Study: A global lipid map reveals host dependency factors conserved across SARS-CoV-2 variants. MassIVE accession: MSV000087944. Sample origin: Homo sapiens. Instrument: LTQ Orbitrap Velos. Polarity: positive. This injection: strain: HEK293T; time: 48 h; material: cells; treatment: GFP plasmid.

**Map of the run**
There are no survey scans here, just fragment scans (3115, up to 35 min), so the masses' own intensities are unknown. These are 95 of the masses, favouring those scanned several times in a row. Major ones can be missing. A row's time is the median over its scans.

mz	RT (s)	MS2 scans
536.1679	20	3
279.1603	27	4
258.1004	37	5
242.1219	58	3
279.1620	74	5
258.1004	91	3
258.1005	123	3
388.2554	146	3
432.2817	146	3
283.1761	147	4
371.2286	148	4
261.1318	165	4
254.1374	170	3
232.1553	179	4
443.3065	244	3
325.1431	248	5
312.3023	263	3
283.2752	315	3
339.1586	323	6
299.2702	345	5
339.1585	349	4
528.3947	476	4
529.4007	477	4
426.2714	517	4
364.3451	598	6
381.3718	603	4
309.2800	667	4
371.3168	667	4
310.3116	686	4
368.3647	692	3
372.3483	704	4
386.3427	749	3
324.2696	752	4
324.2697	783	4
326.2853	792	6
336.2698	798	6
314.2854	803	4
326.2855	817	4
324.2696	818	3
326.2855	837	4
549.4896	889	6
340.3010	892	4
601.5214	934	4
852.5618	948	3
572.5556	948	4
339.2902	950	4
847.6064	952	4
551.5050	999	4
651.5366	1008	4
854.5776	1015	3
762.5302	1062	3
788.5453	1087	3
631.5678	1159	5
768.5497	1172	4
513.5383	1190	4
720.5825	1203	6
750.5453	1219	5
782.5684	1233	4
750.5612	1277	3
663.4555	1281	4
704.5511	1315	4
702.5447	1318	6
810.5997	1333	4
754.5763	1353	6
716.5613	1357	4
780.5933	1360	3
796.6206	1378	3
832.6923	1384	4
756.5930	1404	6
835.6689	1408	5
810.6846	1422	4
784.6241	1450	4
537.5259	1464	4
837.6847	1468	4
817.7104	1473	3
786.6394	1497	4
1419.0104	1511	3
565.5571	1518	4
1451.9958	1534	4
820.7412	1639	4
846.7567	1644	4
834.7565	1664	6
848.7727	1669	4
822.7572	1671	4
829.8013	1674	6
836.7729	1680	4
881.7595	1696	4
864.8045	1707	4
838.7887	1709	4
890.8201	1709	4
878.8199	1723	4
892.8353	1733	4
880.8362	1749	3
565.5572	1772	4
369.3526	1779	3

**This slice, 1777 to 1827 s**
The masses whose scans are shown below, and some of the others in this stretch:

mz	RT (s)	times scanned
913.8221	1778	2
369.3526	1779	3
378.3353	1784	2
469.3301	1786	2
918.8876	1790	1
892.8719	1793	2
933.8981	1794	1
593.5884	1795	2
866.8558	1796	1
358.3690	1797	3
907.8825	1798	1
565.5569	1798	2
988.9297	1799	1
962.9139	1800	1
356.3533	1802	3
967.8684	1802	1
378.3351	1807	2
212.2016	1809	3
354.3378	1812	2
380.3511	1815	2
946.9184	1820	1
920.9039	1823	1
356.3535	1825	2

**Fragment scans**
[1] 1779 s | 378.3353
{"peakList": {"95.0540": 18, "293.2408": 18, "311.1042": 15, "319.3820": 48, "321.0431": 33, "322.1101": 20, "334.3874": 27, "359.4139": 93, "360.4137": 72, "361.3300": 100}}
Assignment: Tentative composition C22H45NNaO2+. This ion alone may not settle the call. Much of the strong signal is not assigned to this ion.

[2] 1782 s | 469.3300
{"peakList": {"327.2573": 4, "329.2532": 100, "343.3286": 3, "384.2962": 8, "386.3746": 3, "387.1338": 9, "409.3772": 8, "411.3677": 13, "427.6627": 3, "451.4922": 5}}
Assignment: Tentative composition C28H46NaO4+. This scan alone may not settle the call. Much of the strong signal is not assigned to this ion.

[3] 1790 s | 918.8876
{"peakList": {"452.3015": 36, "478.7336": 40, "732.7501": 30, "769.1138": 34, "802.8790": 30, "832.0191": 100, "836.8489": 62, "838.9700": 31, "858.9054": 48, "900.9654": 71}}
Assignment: Tentative composition C59H116NO5+.

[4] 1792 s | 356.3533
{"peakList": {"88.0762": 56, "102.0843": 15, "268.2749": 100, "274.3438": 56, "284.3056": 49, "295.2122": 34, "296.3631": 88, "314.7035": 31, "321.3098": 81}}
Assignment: Ion formula C22H46NO2+; adduct and structure open. Much of the strong signal is not assigned to this ion.

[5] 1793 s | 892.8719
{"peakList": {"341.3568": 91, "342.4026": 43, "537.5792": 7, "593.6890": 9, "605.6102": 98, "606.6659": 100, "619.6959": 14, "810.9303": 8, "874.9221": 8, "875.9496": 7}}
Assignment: Tentative composition C57H114NO5+.

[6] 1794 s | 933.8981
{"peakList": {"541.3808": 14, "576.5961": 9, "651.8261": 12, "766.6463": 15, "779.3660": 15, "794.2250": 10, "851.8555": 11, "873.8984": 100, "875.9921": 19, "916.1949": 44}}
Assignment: Tentative composition C59H117N2O5+. This ion alone may not settle the call.

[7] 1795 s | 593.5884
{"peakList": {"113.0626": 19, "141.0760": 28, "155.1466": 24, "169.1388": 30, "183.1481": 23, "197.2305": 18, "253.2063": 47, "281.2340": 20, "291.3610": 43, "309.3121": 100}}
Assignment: Tentative composition C39H77O3+. This scan alone may not settle the call. Much of the strong signal is not assigned to this ion.

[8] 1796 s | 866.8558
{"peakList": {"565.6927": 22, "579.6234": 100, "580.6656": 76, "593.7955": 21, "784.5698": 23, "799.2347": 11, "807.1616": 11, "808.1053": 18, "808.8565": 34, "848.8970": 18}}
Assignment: Tentative composition C55H112NO5+. This scan alone may not settle the call.

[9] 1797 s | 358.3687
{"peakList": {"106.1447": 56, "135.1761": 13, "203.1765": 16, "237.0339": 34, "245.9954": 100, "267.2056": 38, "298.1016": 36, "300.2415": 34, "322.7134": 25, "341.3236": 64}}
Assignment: Tentative composition C22H48NO2+. Much of the strong signal is not assigned to this ion.

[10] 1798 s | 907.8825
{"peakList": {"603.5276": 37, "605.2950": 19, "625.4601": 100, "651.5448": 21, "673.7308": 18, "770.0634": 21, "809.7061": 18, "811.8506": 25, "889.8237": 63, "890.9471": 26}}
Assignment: Tentative composition C57H115N2O5+. This ion alone may not settle the call.

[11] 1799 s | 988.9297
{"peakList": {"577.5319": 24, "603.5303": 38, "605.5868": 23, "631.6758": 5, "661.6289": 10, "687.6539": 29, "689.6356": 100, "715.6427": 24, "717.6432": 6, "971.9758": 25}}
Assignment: Ion formula C63H122NO6+; adduct and structure open.

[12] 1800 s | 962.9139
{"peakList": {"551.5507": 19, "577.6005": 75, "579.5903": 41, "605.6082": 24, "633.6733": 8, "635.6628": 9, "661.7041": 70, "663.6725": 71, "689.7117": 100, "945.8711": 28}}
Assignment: Ion formula C61H120NO6+; adduct and structure open. This scan alone may not settle the call.

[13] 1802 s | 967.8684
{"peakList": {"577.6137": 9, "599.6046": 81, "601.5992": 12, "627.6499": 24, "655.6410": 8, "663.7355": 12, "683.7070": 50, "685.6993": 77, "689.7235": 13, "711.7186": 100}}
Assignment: Ion formula C61H116NaO6+; adduct and structure open. This ion alone may not settle the call.

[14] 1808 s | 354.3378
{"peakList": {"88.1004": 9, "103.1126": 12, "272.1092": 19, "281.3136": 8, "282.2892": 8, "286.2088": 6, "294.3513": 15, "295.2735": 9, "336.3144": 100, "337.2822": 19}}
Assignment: Tentative composition C22H44NO2+. Much of the strong signal is not assigned to this ion.

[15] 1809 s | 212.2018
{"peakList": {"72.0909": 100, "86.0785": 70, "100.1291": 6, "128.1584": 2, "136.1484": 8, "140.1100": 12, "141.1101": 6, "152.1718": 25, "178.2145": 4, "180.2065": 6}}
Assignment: Tentative composition C13H26NO+. Much of the strong signal is not assigned to this ion.

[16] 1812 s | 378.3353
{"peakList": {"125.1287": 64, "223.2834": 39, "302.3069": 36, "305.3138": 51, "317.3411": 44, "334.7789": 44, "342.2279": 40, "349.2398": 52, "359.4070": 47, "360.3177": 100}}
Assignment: Ion formula C22H45NNaO2+; adduct and structure open. This ion alone may not settle the call. Much of the strong signal is not assigned to this ion.

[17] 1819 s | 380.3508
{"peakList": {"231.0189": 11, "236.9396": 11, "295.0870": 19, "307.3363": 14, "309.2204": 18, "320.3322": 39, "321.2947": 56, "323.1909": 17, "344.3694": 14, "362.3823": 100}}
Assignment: Ion formula C22H47NNaO2+; adduct and structure open. This ion alone may not settle the call. Much of the strong signal is not assigned to this ion.

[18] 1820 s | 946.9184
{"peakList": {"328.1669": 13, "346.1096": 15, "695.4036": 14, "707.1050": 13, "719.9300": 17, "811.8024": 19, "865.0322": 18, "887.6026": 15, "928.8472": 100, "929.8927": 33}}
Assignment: Tentative composition C61H120NO5+.

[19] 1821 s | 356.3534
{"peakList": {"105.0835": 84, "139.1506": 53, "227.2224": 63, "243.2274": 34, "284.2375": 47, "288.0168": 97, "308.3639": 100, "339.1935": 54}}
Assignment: Ion formula C22H46NO2+; adduct and structure open. Much of the strong signal is not assigned to this ion.

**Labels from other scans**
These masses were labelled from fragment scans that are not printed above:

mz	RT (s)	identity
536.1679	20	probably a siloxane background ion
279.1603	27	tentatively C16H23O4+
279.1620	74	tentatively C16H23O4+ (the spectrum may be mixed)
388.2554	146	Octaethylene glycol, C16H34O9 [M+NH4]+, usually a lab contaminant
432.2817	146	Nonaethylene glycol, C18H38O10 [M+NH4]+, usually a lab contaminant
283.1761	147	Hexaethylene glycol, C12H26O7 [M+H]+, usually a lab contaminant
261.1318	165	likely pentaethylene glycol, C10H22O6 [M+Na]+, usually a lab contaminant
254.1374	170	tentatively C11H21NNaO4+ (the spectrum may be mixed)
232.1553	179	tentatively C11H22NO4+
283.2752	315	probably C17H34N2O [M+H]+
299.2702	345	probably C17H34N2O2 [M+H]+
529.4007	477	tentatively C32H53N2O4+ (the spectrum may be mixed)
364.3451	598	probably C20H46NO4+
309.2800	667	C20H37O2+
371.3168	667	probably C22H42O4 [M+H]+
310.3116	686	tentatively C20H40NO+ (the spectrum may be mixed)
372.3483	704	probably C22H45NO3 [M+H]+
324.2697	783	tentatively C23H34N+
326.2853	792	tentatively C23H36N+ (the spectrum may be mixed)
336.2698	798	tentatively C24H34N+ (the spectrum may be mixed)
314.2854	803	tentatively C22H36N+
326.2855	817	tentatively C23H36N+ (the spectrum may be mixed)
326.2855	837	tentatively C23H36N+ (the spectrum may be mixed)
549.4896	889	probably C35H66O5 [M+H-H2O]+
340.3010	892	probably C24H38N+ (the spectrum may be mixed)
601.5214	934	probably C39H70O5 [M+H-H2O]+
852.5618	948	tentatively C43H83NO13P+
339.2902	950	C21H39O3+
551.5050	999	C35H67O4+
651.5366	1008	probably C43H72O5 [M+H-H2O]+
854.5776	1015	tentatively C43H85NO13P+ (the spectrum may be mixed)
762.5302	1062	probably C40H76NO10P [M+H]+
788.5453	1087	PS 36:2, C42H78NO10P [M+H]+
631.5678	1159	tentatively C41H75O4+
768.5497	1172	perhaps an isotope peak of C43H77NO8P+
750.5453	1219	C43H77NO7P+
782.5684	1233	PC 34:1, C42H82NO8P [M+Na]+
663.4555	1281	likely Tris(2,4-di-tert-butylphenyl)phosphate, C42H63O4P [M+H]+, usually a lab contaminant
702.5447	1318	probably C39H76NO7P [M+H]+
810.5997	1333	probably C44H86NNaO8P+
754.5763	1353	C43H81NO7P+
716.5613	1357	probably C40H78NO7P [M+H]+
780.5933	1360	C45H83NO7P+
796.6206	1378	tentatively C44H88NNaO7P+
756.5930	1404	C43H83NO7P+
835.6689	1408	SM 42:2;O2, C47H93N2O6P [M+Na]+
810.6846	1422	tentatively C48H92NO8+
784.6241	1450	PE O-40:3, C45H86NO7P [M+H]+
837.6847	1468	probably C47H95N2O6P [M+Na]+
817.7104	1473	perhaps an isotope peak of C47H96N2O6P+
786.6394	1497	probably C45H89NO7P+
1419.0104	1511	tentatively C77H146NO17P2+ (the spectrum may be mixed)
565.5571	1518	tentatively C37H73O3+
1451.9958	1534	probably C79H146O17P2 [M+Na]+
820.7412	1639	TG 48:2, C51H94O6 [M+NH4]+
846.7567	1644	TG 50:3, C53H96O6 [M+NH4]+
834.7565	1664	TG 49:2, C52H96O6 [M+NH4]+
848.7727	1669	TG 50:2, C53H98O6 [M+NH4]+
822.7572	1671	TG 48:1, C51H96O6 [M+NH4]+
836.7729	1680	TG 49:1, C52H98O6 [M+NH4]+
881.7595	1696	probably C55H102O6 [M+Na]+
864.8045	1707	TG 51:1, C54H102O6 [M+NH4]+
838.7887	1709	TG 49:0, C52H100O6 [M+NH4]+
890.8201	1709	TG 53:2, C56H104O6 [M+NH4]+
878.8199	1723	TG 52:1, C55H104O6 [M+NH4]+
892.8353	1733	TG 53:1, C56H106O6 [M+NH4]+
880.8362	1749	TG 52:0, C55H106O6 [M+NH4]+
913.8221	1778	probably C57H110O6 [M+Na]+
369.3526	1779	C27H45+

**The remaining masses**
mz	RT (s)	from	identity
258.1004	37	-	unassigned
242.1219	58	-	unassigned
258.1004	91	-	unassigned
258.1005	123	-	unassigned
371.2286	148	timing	probably [M+H]+ of the molecule that gives 388.2554 (Octaethylene glycol), usually a lab contaminant
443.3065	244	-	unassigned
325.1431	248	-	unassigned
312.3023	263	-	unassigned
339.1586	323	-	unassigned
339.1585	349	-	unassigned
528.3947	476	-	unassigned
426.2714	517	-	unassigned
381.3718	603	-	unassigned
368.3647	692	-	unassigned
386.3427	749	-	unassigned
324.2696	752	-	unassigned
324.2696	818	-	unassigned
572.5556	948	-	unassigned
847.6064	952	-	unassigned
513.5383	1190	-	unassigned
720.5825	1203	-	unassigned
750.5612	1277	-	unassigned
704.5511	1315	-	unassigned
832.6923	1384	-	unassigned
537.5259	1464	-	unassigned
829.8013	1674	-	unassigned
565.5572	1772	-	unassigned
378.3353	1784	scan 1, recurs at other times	tentatively C22H45NNaO2+ (the spectrum may be mixed) (perhaps background, or a peak's tail)
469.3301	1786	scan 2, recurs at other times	tentatively C28H46NaO4+ (the spectrum may be mixed) (perhaps background, or a peak's tail)
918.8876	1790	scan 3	tentatively C59H116NO5+
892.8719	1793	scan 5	tentatively C57H114NO5+
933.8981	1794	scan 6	tentatively C59H117N2O5+
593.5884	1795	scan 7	tentatively C39H77O3+ (the spectrum may be mixed)
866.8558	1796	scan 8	tentatively C55H112NO5+
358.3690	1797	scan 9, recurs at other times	tentatively C22H48NO2+ (the spectrum may be mixed) (perhaps background, or a peak's tail)
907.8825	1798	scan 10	tentatively C57H115N2O5+
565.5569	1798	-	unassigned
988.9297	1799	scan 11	probably C63H122NO6+
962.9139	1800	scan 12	probably C61H120NO6+
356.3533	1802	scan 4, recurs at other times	probably C22H46NO2+ (the spectrum may be mixed) (perhaps background, or a peak's tail)
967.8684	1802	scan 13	probably C61H116NaO6+
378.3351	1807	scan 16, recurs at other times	probably C22H45NNaO2+ (the spectrum may be mixed) (perhaps background, or a peak's tail)
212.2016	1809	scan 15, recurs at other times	tentatively C13H26NO+ (the spectrum may be mixed) (perhaps background, or a peak's tail)
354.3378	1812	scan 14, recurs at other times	tentatively C22H44NO2+ (the spectrum may be mixed) (perhaps background, or a peak's tail)
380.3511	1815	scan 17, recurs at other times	probably C22H47NNaO2+ (the spectrum may be mixed) (perhaps background, or a peak's tail)
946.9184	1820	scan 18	tentatively C61H120NO5+
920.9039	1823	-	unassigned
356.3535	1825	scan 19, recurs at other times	probably C22H46NO2+ (the spectrum may be mixed) (perhaps background, or a peak's tail)

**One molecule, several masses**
- At 146 s, 2 masses probably come from one molecule, Octaethylene glycol (C16H34O9), usually a lab contaminant: 388.2554 [M+NH4]+ and 371.2286 [M+H]+.